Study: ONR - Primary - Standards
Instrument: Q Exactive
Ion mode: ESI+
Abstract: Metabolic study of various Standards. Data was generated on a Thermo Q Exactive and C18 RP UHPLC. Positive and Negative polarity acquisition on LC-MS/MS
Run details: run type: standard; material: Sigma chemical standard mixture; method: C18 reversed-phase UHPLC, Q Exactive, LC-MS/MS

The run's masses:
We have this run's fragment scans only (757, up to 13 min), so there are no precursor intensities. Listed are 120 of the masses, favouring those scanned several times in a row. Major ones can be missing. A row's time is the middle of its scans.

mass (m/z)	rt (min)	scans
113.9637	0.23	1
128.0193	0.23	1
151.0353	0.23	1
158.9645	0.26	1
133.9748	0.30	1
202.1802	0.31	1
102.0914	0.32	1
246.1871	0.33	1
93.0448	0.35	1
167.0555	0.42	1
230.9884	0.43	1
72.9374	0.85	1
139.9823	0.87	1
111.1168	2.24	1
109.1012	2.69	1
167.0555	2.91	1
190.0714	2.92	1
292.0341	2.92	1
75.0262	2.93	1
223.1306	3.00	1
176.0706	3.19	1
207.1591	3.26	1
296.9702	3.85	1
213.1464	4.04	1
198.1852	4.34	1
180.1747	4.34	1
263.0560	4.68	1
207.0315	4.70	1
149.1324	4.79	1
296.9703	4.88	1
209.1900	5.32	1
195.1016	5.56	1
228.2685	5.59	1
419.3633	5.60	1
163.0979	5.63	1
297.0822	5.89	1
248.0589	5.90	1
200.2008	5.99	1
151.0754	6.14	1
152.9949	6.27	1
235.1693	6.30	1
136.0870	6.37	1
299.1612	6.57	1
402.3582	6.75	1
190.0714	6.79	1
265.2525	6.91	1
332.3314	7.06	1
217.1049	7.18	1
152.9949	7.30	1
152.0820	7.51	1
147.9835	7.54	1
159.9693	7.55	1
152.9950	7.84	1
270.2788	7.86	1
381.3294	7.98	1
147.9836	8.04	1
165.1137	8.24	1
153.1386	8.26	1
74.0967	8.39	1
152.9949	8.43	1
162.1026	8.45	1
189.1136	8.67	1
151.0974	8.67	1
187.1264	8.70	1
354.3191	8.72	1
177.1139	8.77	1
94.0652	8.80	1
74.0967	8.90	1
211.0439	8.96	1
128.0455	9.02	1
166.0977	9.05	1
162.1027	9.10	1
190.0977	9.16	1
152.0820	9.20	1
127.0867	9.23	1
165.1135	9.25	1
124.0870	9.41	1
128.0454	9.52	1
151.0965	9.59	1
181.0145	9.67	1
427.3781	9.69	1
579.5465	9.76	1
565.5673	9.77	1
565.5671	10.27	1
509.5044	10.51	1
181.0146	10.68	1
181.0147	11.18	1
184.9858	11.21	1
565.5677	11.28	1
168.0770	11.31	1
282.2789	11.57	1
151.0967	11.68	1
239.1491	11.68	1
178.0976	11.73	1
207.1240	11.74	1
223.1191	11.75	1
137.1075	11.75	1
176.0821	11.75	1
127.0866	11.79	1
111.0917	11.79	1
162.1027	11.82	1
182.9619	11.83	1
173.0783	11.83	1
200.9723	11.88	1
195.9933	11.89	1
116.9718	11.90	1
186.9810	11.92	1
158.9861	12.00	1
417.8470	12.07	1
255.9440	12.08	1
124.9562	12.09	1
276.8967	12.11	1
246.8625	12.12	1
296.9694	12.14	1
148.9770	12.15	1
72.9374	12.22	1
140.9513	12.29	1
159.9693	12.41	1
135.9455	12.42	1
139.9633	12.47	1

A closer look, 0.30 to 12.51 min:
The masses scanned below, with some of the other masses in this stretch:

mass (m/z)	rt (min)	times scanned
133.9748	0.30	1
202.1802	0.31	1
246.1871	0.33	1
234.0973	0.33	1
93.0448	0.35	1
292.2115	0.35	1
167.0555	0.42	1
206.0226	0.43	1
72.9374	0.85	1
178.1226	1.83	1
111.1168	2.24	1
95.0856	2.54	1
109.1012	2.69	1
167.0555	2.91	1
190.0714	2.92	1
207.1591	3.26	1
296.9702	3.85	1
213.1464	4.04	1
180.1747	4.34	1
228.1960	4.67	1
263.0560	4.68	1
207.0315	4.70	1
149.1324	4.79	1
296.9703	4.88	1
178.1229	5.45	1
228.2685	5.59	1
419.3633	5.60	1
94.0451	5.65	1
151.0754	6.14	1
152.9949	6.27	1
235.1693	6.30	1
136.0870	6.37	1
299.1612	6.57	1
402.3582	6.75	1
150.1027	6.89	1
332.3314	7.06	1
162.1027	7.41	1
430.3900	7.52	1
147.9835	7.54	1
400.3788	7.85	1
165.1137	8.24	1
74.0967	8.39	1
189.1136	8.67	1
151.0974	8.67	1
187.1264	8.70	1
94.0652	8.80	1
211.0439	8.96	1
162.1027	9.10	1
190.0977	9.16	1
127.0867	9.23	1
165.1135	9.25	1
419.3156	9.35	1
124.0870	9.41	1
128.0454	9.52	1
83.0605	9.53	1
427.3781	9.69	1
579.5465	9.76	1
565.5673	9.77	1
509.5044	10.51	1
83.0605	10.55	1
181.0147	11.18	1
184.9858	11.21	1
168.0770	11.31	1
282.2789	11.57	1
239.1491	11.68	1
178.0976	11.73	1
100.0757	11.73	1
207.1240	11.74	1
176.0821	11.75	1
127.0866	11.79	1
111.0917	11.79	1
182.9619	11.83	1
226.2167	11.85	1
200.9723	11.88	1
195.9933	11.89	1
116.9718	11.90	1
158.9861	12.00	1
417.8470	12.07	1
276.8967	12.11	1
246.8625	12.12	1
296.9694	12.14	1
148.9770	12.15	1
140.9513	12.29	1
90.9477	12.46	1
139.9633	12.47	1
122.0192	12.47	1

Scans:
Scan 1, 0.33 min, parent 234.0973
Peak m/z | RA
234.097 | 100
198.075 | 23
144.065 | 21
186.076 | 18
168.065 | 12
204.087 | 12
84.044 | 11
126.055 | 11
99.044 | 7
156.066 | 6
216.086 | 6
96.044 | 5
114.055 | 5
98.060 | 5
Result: Ion formula C9H16NO6+; adduct and structure open. (p = 1.00).
Assigned peaks: 84.044 C4H6NO+; 96.044 C5H6NO+; 98.060 C5H8NO+; 99.044 C5H7O2+; 114.055 C5H8NO2+; 126.055 C6H8NO2+; 144.065 C6H10NO3+ (loss of C3H6O3); 156.066 C7H10NO3+ (loss of C2H6O3); 168.065 C8H10NO3+; 186.076 C8H12NO4+ (loss of CH4O2); 198.075 C9H12NO4+ (loss of 2 H2O); 204.087 C8H14NO5+ (loss of CH2O); 216.086 C9H14NO5+ (loss of H2O); 234.097 C9H16NO6+ precursor

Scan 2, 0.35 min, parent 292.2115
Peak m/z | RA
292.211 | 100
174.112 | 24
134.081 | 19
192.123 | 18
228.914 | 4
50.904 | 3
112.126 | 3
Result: Candidate ion formulas, none certain: C14H30NO5+ 0.67. Under C14H30NO5+: fragment formulas: 192.123 C8H18NO4+, 174.112 C8H16NO3+.

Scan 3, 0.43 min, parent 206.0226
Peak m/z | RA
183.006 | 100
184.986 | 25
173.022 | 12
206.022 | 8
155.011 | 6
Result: Best ion formula, uncertain: C6H9NO5P+. This scan alone may not settle the call. Much of the strong signal is not assigned to this ion.

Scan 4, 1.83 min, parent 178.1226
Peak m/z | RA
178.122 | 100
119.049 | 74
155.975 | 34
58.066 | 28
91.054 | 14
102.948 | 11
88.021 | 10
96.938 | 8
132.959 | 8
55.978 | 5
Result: Ion formula C11H16NO+; adduct and structure open. (p = 1.00).
Possible structures for C11H16NO [M]+ (probability): trimethyl(phenacyl)azanium, C[N+](C)(C)CC(=O)c1ccccc1, p=0.23; (3-formylphenyl)methyl-trimethylazanium, C[N+](C)(C)Cc1cccc(C=O)c1, p=0.18; (2-formylphenyl)methyl-trimethylazanium, C[N+](C)(C)Cc1ccccc1C=O, p=0.17; (4-formylphenyl)methyl-trimethylazanium, C[N+](C)(C)Cc1ccc(C=O)cc1, p=0.04; not listed, p=0.38
Assigned peaks: 58.066 C3H8N+; 91.054 C7H7+ (loss of C4H9NO); 119.049 C8H7O+ (loss of C3H9N); 178.122 C11H16NO+ precursor

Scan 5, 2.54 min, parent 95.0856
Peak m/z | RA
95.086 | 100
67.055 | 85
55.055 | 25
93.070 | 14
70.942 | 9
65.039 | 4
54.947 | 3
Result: Ion formula C7H11+; adduct and structure open. (p = 1.00).
Assigned peaks: 55.055 C4H7+ (loss of C3H4); 65.039 C5H5+ (loss of C2H6); 67.055 C5H7+ (loss of C2H4); 95.086 C7H11+ precursor

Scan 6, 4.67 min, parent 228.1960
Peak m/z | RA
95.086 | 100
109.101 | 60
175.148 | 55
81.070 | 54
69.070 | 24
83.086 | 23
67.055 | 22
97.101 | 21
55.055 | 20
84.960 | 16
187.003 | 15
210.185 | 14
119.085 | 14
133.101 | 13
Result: Ion formula C13H26NO2+; adduct and structure open. (p = 1.00).
Assigned peaks: 55.055 C4H7+; 67.055 C5H7+; 69.070 C5H9+; 81.070 C6H9+; 83.086 C6H11+; 95.086 C7H11+; 97.101 C7H13+; 109.101 C8H13+; 119.085 C9H11+; 133.101 C10H13+; 175.148 C13H19+ (loss of 2 H2O + NH3); 210.185 C13H24NO+ (loss of H2O)

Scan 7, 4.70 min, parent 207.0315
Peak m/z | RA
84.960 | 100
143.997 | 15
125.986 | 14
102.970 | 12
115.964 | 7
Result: Likely inorganic or metal-containing ion. (p = 0.80)

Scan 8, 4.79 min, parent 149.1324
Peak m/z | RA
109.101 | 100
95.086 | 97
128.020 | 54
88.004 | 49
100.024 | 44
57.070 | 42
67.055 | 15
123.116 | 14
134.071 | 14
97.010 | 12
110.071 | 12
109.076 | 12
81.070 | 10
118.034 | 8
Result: Ion formula C11H17+; adduct and structure open. (p = 1.00).
Assigned peaks: 57.070 C4H9+ (loss of C7H8); 67.055 C5H7+ (loss of C6H10); 81.070 C6H9+ (loss of C5H8); 95.086 C7H11+ (loss of C4H6); 109.101 C8H13+ (loss of C3H4); 123.116 C9H15+ (loss of C2H2)

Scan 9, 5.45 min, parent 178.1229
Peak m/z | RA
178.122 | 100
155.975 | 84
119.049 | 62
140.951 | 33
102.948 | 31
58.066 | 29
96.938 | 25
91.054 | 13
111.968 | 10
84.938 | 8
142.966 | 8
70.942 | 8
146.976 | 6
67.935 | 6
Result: Best ion formula, uncertain: C11H16NO+. This spectrum alone may not be enough to confirm it.

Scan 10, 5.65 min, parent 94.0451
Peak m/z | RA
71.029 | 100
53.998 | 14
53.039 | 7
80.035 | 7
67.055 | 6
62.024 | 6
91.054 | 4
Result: No annotation.

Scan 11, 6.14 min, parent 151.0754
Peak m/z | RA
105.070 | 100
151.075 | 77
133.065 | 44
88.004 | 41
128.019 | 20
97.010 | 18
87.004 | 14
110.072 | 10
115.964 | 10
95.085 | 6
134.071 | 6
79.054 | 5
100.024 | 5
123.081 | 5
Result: Likely formula C9H10O2 ([M+H]+, ion C9H11O2+). (p = 0.96).
Assigned peaks: 79.054 C6H7+ (loss of C3H4O2); 95.085 C7H11+ (loss of C2O2); 105.070 C8H9+ (loss of CH2O2); 123.081 C8H11O+ (loss of CO); 133.065 C9H9O+ (loss of H2O); 151.075 C9H11O2+ precursor

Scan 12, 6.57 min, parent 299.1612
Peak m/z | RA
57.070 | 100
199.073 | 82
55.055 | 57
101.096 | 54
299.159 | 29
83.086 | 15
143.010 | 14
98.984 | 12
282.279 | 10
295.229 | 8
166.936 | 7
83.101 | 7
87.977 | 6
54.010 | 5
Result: [M+H]+, C12H27O6P, CCCCOCCOP(=O)(O)OCCOCCCC, Bis(2-butoxyethyl) hydrogen phosphate [level 2].
Assigned peaks: 55.055 C4H7+; 57.070 C4H9+ from *CCCC; 83.086 C6H11+; 98.984 H4O4P+; 101.096 C6H13O+ from *CCOCCCC; 143.010 C2H8O5P+; 199.073 C6H16O5P+ from *OP(=O)(O)OCCOCCCC; 299.159 C12H28O6P+ precursor

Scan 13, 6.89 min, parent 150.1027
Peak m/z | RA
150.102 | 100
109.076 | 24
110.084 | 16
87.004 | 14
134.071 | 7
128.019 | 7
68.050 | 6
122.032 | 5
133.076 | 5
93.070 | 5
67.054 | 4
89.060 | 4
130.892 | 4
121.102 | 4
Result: Ion formula C8H12N3+; adduct and structure open. (p = 0.97).
Assigned peaks: 67.054 C5H7+ (loss of C3H5N3); 68.050 C4H6N+ (loss of C4H6N2); 93.070 C7H9+ (loss of CH3N3); 109.076 C6H9N2+ (loss of C2H3N); 133.076 C8H9N2+ (loss of NH3); 134.071 C7H8N3+ (loss of CH4); 150.102 C8H12N3+ precursor

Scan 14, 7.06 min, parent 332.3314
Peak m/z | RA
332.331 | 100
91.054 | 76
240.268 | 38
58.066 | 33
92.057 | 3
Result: Ion formula C23H42N+; adduct and structure open. (p = 1.00).
Assigned peaks: 58.066 C3H8N+; 91.054 C7H7+; 240.268 C16H34N+ (loss of C7H8); 332.331 C23H42N+ precursor

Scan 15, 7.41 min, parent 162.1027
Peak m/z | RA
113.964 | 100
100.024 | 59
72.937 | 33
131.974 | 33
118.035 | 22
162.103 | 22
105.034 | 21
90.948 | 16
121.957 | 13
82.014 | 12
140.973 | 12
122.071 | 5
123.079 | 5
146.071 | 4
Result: Best ion formula, uncertain: C9H12N3+. This spectrum alone may not be enough to confirm it. Much of the strong signal is not assigned to this ion.

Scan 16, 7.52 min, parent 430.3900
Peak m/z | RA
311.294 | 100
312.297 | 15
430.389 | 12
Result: Best ion formula, uncertain: C25H52NO4+. (p = 0.87).
Possible structures for C25H52NO4 [M]+ (probability): bis(2-hydroxyethyl)-methyl-(2-octadecanoyloxyethyl)azanium, CCCCCCCCCCCCCCCCCC(=O)OCC[N+](C)(CCO)CCO, p=0.45; not listed, p=0.55
Assigned peaks: 311.294 C20H39O2+; 430.389 C25H52NO4+ precursor

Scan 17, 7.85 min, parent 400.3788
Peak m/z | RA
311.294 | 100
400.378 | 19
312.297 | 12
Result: Ion formula C24H50NO3+; adduct and structure open. (p = 0.98).
Possible structures for C24H50NO3 [M]+ (probability): 2-hydroxyethyl-dimethyl-(2-octadecanoyloxyethyl)azanium, CCCCCCCCCCCCCCCCCC(=O)OCC[N+](C)(C)CCO, p=0.42; not listed, p=0.58
Assigned peaks: 311.294 C20H39O2+ (loss of C4H11NO); 400.378 C24H50NO3+ precursor

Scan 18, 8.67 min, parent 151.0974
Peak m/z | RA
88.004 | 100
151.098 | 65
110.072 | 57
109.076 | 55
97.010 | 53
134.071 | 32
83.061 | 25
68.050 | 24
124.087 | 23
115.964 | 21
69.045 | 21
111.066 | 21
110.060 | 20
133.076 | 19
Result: Losses from the precursor: NH3 to 134.071, HCN to 124.087.

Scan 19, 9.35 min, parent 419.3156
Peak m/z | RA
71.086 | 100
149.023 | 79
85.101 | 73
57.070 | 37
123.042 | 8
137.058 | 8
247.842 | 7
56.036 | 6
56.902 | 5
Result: Candidate ion formulas, none certain: C26H43O4+ 0.86. The first would be C26H42O4 as [M+H]+. Under C26H43O4+: fragments: 149.023 C8H5O3+, 85.101 C6H13+, 71.086 C5H11+, 57.070 C4H9+. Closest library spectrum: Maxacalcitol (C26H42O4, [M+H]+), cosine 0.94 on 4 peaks; too weak to name it.

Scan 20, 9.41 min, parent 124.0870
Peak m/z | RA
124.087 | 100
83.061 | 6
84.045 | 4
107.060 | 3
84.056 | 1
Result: Ion formula C6H10N3+; adduct and structure open. (p = 1.00). Likely class: Diazines.
Assigned peaks: 83.061 C4H7N2+ (loss of C2H3N); 84.056 C3H6N3+ (loss of C3H4); 107.060 C6H7N2+ (loss of NH3); 124.087 C6H10N3+ precursor

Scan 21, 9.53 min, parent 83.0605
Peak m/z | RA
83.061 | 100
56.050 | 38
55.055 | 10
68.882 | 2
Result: Likely formula C4H6N2 ([M+H]+, ion C4H7N2+). (p = 0.98).
Possible structures for C4H6N2 [M+H]+ (probability): Fomepizole, Cc1cn[nH]c1, p=0.36; 2-Methylimidazole, Cc1ncc[nH]1, p=0.08; 1-Methylimidazole, Cn1ccnc1, p=0.07; N-methylpyrazole, Cn1cccn1, p=0.04; not listed, p=0.45
Assigned peaks: 56.050 C3H6N+ (loss of HCN); 83.061 C4H7N2+ precursor

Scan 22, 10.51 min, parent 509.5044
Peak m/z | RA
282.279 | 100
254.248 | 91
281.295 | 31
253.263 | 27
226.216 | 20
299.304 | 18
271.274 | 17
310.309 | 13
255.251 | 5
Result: Likely formula C32H64N2O2 ([M+H]+, ion C32H65N2O2+). (p = 0.95).
Possible structures for C32H64N2O2 [M+H]+ (probability): N-[2-(tetradecanoylamino)ethyl]hexadecanamide, CCCCCCCCCCCCCCCC(=O)NCCNC(=O)CCCCCCCCCCCCC, p=0.50; not listed, p=0.50
Assigned peaks: 226.216 C14H28NO+; 253.263 C16H33N2+; 254.248 C16H32NO+; 271.274 C16H35N2O+; 281.295 C18H37N2+; 282.279 C18H36NO+; 310.309 C20H40NO+

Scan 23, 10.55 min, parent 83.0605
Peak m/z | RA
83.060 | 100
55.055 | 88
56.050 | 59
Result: Likely formula C4H6N2 ([M+H]+, ion C4H7N2+).

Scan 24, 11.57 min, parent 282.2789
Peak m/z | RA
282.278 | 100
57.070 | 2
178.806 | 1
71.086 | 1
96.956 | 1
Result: Ion formula C18H36NO+; adduct and structure open. (p = 0.99).
Assigned peaks: 57.070 C4H9+; 71.086 C5H11+; 282.278 C18H36NO+ precursor

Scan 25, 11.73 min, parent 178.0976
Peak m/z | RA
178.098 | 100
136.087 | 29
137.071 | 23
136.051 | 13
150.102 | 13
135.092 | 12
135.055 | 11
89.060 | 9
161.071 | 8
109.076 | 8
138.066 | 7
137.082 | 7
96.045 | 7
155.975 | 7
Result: Ion formula C9H12N3O+; adduct and structure open. (p = 0.97).
Assigned peaks: 96.045 C5H6NO+ (loss of C4H6N2); 109.076 C6H9N2+ (loss of C3H3NO); 135.055 C7H7N2O+ (loss of C2H5N); 135.092 C8H11N2+ (loss of HNCO); 136.051 C6H6N3O+ (loss of C3H6); 136.087 C7H10N3+ (loss of C2H2O); 137.071 C7H9N2O+ (loss of C2H3N); 138.066 C6H8N3O+ (loss of C3H4); 150.102 C8H12N3+ (loss of CO); 161.071 C9H9N2O+ (loss of NH3); 178.098 C9H12N3O+ precursor

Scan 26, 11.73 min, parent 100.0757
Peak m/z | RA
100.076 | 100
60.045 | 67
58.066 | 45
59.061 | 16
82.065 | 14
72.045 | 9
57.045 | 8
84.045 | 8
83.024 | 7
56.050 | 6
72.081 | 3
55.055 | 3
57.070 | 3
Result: Ion formula C5H10NO+; adduct and structure open. (p = 1.00).
Assigned peaks: 55.055 C4H7+ (loss of CH3NO); 56.050 C3H6N+ (loss of C2H4O); 57.070 C4H9+ (loss of HNCO); 58.066 C3H8N+ (loss of C2H2O); 60.045 C2H6NO+ (loss of C3H4); 72.045 C3H6NO+ (loss of C2H4); 72.081 C4H10N+ (loss of CO); 82.065 C5H8N+ (loss of H2O); 84.045 C4H6NO+ (loss of CH4); 100.076 C5H10NO+ precursor

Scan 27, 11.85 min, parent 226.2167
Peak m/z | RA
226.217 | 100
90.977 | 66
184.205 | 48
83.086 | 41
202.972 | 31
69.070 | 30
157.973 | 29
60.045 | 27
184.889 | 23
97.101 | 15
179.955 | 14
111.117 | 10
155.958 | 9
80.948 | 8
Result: Best ion formula, uncertain: C14H28NO+. This spectrum alone may not be enough to confirm it.

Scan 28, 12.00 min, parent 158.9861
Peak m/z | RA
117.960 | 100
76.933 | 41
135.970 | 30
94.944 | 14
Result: Likely inorganic or metal-containing ion. (p = 0.80)

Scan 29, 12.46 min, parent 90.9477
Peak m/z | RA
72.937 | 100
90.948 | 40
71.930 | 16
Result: Reads as iron adduct ion (FeH3O2+). (p = 0.94)

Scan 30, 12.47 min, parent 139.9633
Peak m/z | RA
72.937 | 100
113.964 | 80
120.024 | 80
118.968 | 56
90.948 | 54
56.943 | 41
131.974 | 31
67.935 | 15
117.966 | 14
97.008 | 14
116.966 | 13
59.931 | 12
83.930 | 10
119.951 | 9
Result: Likely inorganic or metal-containing ion. (p = 0.80)

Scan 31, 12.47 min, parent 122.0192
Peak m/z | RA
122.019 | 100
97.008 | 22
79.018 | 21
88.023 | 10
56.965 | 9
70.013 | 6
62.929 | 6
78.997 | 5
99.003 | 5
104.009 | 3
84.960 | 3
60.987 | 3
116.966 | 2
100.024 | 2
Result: Losses from the precursor: H2O to 104.009.

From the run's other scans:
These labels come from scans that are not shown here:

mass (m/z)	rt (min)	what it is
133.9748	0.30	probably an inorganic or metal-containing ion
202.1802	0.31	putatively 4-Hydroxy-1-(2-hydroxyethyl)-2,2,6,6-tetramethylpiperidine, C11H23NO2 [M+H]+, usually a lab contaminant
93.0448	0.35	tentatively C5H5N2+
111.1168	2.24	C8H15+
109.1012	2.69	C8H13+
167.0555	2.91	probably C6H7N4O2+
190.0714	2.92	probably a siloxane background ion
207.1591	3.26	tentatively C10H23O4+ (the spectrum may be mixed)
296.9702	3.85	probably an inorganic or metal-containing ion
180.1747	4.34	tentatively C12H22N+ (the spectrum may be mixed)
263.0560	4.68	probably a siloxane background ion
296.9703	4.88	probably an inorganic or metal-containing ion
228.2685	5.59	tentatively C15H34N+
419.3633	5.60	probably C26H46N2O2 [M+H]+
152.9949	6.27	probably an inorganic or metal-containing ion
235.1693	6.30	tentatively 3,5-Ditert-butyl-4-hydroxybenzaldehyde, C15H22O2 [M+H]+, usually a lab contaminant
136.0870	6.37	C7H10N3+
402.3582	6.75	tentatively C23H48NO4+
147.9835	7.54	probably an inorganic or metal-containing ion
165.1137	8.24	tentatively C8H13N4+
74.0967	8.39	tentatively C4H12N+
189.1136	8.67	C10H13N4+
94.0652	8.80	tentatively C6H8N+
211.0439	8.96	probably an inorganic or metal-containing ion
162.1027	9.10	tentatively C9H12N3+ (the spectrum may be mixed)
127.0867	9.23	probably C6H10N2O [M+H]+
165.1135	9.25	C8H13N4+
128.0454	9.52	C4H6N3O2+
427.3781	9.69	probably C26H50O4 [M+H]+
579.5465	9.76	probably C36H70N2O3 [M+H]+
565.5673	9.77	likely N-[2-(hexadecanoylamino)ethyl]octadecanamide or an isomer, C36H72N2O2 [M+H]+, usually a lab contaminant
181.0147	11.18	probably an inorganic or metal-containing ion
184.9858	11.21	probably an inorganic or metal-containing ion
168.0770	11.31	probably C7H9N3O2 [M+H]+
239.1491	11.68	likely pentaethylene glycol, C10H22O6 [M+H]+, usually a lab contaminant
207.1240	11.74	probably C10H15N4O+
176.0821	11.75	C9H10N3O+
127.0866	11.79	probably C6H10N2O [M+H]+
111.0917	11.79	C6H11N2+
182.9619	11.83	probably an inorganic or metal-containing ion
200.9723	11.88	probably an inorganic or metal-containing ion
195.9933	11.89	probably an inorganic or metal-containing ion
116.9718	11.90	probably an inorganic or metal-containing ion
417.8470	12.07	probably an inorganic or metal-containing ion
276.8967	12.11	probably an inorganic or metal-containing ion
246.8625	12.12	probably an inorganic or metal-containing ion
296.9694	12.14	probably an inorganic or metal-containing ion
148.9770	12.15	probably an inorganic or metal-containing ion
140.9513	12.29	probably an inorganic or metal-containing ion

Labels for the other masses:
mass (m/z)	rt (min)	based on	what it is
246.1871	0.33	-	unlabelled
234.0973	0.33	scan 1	C9H16NO6+
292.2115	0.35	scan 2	unlabelled
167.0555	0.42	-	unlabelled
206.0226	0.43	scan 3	tentatively C6H9NO5P+ (the spectrum may be mixed)
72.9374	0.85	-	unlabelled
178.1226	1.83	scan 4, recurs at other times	C11H16NO+ (perhaps background, or a peak's tail)
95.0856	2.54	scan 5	C7H11+
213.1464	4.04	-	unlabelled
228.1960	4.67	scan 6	C13H26NO2+
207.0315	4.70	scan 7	probably an inorganic or metal-containing ion
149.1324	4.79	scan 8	C11H17+
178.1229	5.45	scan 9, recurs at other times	tentatively C11H16NO+ (perhaps background, or a peak's tail)
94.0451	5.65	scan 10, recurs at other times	unlabelled (perhaps background, or a peak's tail)
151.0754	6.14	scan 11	probably C9H10O2 [M+H]+
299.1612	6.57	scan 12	putatively Bis(2-butoxyethyl) hydrogen phosphate, C12H27O6P [M+H]+, usually a lab contaminant
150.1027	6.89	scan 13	C8H12N3+
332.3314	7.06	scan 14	C23H42N+
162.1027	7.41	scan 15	tentatively C9H12N3+ (the spectrum may be mixed)
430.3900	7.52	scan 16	tentatively C25H52NO4+
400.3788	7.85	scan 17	C24H50NO3+
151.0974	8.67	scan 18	unlabelled
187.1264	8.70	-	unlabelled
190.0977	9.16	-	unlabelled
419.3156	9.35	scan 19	unlabelled
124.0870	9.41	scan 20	C6H10N3+
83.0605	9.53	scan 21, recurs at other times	probably C4H6N2 [M+H]+ (perhaps background, or a peak's tail)
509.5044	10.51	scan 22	probably C32H64N2O2 [M+H]+
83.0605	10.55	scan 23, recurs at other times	probably C4H6N2 [M+H]+ (perhaps background, or a peak's tail)
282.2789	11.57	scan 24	C18H36NO+
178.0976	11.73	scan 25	C9H12N3O+
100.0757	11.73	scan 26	C5H10NO+
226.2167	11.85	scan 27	tentatively C14H28NO+
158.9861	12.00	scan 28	probably an inorganic or metal-containing ion
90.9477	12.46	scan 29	probably an iron adduct ion
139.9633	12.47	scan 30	probably an inorganic or metal-containing ion
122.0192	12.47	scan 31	unlabelled